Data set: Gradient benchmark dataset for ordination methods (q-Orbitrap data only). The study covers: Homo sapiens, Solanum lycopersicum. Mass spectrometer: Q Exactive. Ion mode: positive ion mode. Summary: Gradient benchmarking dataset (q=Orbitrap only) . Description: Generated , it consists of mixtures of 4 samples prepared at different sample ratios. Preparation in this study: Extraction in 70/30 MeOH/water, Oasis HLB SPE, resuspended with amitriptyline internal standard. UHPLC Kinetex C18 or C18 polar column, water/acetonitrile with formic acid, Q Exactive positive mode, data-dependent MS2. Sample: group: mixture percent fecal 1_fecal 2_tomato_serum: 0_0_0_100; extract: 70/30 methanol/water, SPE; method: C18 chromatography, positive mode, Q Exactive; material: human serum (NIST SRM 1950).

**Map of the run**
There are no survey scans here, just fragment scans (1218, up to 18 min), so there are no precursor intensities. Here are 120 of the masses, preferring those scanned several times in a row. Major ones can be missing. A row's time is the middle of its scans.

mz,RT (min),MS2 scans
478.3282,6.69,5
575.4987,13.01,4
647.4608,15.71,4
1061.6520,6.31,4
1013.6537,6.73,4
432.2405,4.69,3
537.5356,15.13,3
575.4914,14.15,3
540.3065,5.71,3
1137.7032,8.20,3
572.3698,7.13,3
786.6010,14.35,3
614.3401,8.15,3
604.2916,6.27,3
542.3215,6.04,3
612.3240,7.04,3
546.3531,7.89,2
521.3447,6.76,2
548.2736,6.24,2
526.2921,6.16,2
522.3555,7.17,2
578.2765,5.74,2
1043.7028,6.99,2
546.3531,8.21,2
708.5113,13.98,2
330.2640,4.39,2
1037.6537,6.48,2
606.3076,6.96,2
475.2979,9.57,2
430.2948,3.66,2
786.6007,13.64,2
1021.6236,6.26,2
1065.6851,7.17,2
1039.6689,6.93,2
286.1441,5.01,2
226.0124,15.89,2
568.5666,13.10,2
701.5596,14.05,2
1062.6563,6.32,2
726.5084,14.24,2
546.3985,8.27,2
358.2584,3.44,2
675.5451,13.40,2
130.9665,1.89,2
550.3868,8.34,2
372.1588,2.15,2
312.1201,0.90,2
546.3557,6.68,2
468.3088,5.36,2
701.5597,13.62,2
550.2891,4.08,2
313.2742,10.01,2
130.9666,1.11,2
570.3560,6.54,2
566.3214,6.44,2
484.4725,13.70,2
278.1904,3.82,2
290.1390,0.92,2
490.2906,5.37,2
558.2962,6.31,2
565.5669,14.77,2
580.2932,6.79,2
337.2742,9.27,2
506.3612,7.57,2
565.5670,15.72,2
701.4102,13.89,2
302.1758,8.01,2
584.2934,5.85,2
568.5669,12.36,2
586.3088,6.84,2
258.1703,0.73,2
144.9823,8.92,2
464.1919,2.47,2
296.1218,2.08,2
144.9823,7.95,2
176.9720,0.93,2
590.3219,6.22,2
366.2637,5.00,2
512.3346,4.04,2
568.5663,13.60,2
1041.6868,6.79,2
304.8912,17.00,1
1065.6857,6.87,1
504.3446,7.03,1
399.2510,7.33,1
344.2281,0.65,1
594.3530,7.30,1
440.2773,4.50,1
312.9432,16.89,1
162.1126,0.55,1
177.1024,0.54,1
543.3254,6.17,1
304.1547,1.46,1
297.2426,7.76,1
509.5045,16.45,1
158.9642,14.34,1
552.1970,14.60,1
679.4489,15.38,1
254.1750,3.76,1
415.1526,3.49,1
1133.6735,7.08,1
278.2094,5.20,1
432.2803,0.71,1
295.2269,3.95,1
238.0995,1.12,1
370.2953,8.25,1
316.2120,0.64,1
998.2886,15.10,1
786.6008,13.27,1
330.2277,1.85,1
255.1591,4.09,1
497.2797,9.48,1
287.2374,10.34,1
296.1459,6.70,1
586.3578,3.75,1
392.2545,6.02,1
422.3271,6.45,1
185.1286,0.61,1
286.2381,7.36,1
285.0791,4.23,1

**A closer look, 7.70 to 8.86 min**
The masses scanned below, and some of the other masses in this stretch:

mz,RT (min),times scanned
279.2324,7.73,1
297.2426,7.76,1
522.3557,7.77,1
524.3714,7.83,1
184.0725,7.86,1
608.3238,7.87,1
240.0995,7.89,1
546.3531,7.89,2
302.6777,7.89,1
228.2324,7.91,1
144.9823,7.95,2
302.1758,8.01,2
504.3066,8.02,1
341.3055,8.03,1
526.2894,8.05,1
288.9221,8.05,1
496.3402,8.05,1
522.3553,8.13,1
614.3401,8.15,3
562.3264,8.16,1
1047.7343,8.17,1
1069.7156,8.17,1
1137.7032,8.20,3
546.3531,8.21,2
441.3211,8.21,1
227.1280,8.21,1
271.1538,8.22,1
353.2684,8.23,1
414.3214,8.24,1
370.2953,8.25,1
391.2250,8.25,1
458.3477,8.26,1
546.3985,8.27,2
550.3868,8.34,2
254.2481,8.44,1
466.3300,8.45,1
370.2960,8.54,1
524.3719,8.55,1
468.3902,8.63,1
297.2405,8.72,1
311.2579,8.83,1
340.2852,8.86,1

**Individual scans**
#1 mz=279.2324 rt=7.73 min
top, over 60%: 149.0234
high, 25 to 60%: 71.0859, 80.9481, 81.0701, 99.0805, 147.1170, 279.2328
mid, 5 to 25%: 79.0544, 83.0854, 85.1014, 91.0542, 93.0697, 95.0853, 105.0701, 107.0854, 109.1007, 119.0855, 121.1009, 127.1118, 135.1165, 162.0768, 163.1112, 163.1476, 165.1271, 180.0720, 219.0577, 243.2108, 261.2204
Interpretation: Composition C18H31O2+; not identified further. Likely class: Fatty Acyls. A better scan would help confirm this.
Peaks: 71.0859 C5H11+ | 79.0544 C6H7+ | 81.0701 C6H9+ | 83.0854 C6H11+ | 85.1014 C6H13+ | 91.0542 C7H7+ | 93.0697 C7H9+ | 95.0853 C7H11+ | 99.0805 C6H11O+ | 105.0701 C8H9+ | 107.0854 C8H11+ | 109.1007 C8H13+ | 119.0855 C9H11+ | 121.1009 C9H13+ | 127.1118 C8H15O+ | 135.1165 C10H15+ | 147.1170 C11H15+ | 163.1112 C11H15O+ | 163.1476 C12H19+ | 165.1271 C11H17O+ | 243.2108 C18H27+ (2 H2O lost) | 279.2328 precursor

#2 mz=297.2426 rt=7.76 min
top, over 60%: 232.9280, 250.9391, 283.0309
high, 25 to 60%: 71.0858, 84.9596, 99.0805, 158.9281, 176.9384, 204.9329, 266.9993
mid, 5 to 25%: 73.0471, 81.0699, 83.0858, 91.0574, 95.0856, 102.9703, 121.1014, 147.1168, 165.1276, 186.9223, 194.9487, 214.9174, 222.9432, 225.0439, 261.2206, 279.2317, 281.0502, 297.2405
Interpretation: Composition C18H33O3+; not identified further. A better scan would help confirm this. Much of the strong signal is not assigned to this ion.

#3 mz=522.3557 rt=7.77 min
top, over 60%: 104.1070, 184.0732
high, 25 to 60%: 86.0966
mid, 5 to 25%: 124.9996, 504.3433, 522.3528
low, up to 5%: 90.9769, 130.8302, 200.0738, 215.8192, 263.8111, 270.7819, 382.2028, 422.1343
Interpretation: LPC 18:1, C26H52NO7P, [M+H]+; lysophosphatidylcholine by its class-specific fragments.
Peaks: 86.0966 C5H12N+ | 104.1070 C5H14NO+ | 124.9996 C2H6O4P+ | 184.0732 C5H15NO4P+ | 504.3433 C26H51NO6P+ (H2O lost) | 522.3528 precursor

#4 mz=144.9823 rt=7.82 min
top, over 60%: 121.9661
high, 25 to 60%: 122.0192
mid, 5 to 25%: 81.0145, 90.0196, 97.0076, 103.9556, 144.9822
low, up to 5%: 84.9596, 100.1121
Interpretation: Reads as inorganic or metal-containing ion. A better scan would help confirm this.

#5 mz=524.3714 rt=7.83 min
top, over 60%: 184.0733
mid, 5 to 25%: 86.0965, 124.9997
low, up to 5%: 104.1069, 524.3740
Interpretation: [M+H]+ of LPC 18:0, C26H54NO7P (rule-based lipid annotation).
Peaks: 86.0965 C5H12N+ | 124.9997 C2H6O4P+ | 184.0733 C5H15NO4P+ | 524.3740 precursor

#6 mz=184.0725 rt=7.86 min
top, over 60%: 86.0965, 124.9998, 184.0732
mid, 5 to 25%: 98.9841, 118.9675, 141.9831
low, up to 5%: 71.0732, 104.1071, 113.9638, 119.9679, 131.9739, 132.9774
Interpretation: Composition C5H15NO4P+; not identified further.
Candidates for C5H14NO4P [M]+, with the chance of each: Phosphocholine, C[N+](C)(C)CCOP(=O)([O-])O (0.47) | not listed (0.53)
Peaks: 86.0965 C5H12N+ (H3PO4 lost) | 98.9841 H4O4P+ (C5H11N lost) | 124.9998 C2H6O4P+ (C3H9N lost) | 184.0732 precursor

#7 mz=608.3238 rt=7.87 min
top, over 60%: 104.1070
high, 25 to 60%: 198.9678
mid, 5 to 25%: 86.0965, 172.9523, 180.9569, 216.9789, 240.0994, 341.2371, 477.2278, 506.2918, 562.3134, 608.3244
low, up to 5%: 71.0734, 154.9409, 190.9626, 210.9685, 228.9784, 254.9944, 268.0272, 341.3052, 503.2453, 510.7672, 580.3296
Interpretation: Low-mass fragments fit 104.1070 C5H14NO+, 86.0965 C5H12N+. No confident formula. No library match.

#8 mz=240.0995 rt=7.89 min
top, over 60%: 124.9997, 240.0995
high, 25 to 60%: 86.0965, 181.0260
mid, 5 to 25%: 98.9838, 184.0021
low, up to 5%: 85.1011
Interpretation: [M]+ of C8H19NO5P; a weak lead is C[N+](C)(C)CCOP(=O)(O)OCCC=O or something close to it. Likely class: Organic phosphoric acids and derivatives.
Peaks: 85.1011 C6H13+ | 86.0965 C5H12N+ | 98.9838 H4O4P+ | 124.9997 C2H6O4P+ | 181.0260 C5H10O5P+ (C3H9N lost) | 240.0995 precursor

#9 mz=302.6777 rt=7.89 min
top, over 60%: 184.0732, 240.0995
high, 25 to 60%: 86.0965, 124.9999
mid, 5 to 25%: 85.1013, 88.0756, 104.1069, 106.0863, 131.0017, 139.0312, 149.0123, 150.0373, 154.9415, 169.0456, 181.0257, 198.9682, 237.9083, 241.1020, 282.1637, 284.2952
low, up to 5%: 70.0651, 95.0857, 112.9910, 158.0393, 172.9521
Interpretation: Low-mass fragments fit 88.0756 C4H10NO+, 86.0965 C5H12N+, 85.1013 C6H13+. No confident formula. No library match.

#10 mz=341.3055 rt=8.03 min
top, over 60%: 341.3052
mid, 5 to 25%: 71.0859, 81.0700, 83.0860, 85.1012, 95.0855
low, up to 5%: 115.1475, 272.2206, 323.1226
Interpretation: Composition C21H41O3+; not identified further. Likely class: Glycerolipids.
Peaks: 71.0859 C5H11+ | 81.0700 C6H9+ | 83.0860 C6H11+ | 85.1012 C6H13+ | 95.0855 C7H11+ | 115.1475 C8H19+ | 341.3052 precursor

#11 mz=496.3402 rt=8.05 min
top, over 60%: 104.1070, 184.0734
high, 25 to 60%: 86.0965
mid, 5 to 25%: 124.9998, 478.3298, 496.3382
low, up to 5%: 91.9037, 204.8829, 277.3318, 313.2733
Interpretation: Lipid: LPC 16:0 (C24H50NO7P, [M+H]+).
Peaks: 86.0965 C5H12N+ | 104.1070 C5H14NO+ | 124.9998 C2H6O4P+ | 184.0734 C5H15NO4P+ | 478.3298 C24H49NO6P+ (H2O lost) | 496.3382 precursor

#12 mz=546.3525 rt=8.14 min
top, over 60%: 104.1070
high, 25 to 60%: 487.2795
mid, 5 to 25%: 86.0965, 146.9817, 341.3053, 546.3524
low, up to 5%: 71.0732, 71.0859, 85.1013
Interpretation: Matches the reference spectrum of LPC 18:0: C26H54NO7P, ion [M+Na]+. Belongs to lysophosphatidylcholine.
Peaks: 85.1013 C6H13+ | 86.0965 C5H12N+ | 104.1070 C5H14NO+ | 146.9817 C2H5NaO4P+ | 341.3053 C21H41O3+ | 487.2795 C23H45NaO7P+ (C3H9N lost) | 546.3524 precursor

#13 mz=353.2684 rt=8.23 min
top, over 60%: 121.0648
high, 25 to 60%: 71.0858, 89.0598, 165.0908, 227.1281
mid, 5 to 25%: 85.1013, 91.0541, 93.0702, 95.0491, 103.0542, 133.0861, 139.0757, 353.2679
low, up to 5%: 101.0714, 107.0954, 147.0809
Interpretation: Ion C21H37O4+, likely [M+H]+ of C21H36O4; structure open.
Candidates for C21H36O4 [M+H]+, with the chance of each: 2-[2-[2-(4-nonylphenoxy)ethoxy]ethoxy]ethanol, CCCCCCCCCc1ccc(OCCOCCOCCO)cc1 (0.10) | CCCCCCC(C)(C)c1ccc(OCCOCCOCCO)cc1 (0.07) | not listed (0.83)
Peaks: 71.0858 C5H11+ | 85.1013 C6H13+ | 91.0541 C7H7+ | 93.0702 C7H9+ | 95.0491 C6H7O+ | 103.0542 C8H7+ | 121.0648 C8H9O+ | 139.0757 C8H11O2+ | 165.0908 C10H13O2+ | 227.1281 C12H19O4+ | 353.2679 precursor

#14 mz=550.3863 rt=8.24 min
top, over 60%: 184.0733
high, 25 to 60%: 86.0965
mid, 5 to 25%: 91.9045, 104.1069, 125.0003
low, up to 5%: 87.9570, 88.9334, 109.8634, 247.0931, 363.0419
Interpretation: LPC 20:1, C28H56NO7P, [M+H]+; lysophosphatidylcholine by its class-specific fragments. The chain is known only by its carbons and double bonds.
Peaks: 86.0965 C5H12N+ | 104.1069 C5H14NO+ | 125.0003 C2H6O4P+ | 184.0733 C5H15NO4P+

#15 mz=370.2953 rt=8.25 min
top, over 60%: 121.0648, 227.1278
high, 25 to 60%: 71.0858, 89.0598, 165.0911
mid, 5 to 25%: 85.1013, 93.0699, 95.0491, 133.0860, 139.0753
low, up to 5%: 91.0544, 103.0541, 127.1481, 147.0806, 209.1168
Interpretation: Appears at about the same time as scan 13, and together they fit one molecule, C21H36O4, as [M+H]+ there and [M+NH4]+ here. So this ion is probably C21H40NO4+.
Candidates for C21H36O4 [M+NH4]+, with the chance of each: CCCCCCC(C)(C)c1ccc(OCCOCCOCCO)cc1 (0.29) | not listed (0.71)
Peaks: 71.0858 C5H11+ | 85.1013 C6H13+ | 91.0544 C7H7+ | 93.0699 C7H9+ | 95.0491 C6H7O+ | 121.0648 C8H9O+ | 139.0753 C8H11O2+ | 165.0911 C10H13O2+ | 227.1278 C12H19O4+

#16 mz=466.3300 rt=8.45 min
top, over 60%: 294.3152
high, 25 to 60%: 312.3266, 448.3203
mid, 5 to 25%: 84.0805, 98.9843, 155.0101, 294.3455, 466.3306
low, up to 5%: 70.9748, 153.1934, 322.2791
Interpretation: Ion C23H49NO6P+, likely [M+H]+ of C23H48NO6P; structure open.
Peaks: 84.0805 C5H10N+ | 98.9843 H4O4P+ | 155.0101 C3H8O5P+ | 294.3152 C20H40N+ | 312.3266 C20H42NO+ | 448.3203 C23H47NO5P+ (H2O lost) | 466.3306 precursor

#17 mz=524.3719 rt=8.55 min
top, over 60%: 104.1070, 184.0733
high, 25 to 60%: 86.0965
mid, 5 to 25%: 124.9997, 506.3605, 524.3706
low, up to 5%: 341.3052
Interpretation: Lipid: LPC 18:0 (C26H54NO7P, [M+H]+). Branching and the place of the chain on the backbone are not determined.
Peaks: 86.0965 C5H12N+ | 104.1070 C5H14NO+ | 124.9997 C2H6O4P+ | 184.0733 C5H15NO4P+ | 506.3605 C26H53NO6P+ (H2O lost) | 524.3706 precursor

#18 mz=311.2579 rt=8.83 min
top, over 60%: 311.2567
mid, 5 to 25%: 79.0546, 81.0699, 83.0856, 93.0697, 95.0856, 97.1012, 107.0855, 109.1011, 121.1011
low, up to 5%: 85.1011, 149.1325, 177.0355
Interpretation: Composition C19H35O3+; not identified further. Likely class: Glycerolipids.
Peaks: 79.0546 C6H7+ | 81.0699 C6H9+ | 83.0856 C6H11+ | 85.1011 C6H13+ | 93.0697 C7H9+ | 95.0856 C7H11+ | 97.1012 C7H13+ | 107.0855 C8H11+ | 109.1011 C8H13+ | 121.1011 C9H13+ | 149.1325 C11H17+ | 311.2567 precursor

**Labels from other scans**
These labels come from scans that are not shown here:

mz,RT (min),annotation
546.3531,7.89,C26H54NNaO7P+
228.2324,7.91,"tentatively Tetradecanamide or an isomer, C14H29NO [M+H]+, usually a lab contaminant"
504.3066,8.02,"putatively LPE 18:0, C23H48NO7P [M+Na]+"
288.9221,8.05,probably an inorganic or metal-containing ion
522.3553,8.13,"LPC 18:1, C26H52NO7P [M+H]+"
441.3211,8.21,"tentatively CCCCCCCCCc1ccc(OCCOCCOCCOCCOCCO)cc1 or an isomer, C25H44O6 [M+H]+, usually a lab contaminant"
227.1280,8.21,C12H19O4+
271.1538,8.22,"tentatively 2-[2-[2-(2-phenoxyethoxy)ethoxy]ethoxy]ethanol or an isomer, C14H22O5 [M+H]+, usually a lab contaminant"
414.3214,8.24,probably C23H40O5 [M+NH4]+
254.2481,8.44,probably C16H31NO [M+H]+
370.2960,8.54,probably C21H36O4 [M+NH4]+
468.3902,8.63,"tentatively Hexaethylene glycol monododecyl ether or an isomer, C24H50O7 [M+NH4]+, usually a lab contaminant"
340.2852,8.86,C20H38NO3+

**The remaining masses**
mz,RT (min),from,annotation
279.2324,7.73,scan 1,probably C18H31O2+
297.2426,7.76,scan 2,probably C18H33O3+ (the spectrum may be mixed)
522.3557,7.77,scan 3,"LPC 18:1, C26H52NO7P [M+H]+"
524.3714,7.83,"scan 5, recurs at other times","LPC 18:0, C26H54NO7P [M+H]+ (perhaps background, or a peak's tail)"
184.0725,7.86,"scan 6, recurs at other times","C5H15NO4P+ (perhaps background, or a peak's tail)"
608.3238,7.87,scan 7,no label
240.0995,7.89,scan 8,"tentatively C[N+](C)(C)CCOP(=O)(O)OCCC=O or an isomer, C8H19NO5P [M]+"
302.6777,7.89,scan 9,no label
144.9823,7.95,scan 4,probably an inorganic or metal-containing ion
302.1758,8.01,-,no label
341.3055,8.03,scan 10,C21H41O3+
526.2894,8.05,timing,probably [M+2Na-H]+ of the molecule that gives 504.3066 (putatively LPE 18:0)
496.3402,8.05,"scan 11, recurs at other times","LPC 16:0, C24H50NO7P [M+H]+ (perhaps background, or a peak's tail)"
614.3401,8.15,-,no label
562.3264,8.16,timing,probably [M+K]+ of the molecule that gives 546.3531 (putatively LPC 18:0)
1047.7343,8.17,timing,probably [2M+H]+ of the molecule that gives 546.3531 (putatively LPC 18:0)
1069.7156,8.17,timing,probably [2M+Na]+ of the molecule that gives 546.3531 (putatively LPC 18:0)
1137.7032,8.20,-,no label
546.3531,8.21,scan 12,"putatively LPC 18:0, C26H54NO7P [M+Na]+"
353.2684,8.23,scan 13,probably C21H36O4 [M+H]+
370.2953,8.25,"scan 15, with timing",probably [M+NH4]+ of the molecule that gives 353.2684 (C21H36O4)
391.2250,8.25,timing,probably [M+K]+ of the molecule that gives 353.2684 (C21H36O4)
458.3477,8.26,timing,"probably [M+NH4]+ of the molecule that gives 441.3211 (tentatively CCCCCCCCCc1ccc(OCCOCCOCCOCCOCCO)cc1 or an isomer), usually a lab contaminant"
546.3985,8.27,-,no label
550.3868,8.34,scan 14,"LPC 20:1, C28H56NO7P [M+H]+"
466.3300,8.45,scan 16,probably C23H48NO6P [M+H]+
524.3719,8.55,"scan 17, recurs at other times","LPC 18:0, C26H54NO7P [M+H]+ (perhaps background, or a peak's tail)"
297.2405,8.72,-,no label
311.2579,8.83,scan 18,C19H35O3+

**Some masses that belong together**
- At 8.02 min, 2 masses probably come from one molecule, putatively LPE 18:0 (C23H48NO7P): 504.3066 [M+Na]+ and 526.2894 [M+2Na-H]+.
- At 8.21 min, 4 masses probably come from one molecule, putatively LPC 18:0 (C26H54NO7P): 546.3531 [M+Na]+, 562.3264 [M+K]+, 1047.7343 [2M+H]+ and 1069.7156 [2M+Na]+.
- At 8.21 min, 2 masses probably come from one molecule, tentatively CCCCCCCCCc1ccc(OCCOCCOCCOCCOCCO)cc1 or an isomer (C25H44O6), usually a lab contaminant: 441.3211 [M+H]+ and 458.3477 [M+NH4]+.
- At 8.23 min, 3 masses probably come from one molecule, C21H36O4: 353.2684 [M+H]+, 370.2953 [M+NH4]+ and 391.2250 [M+K]+.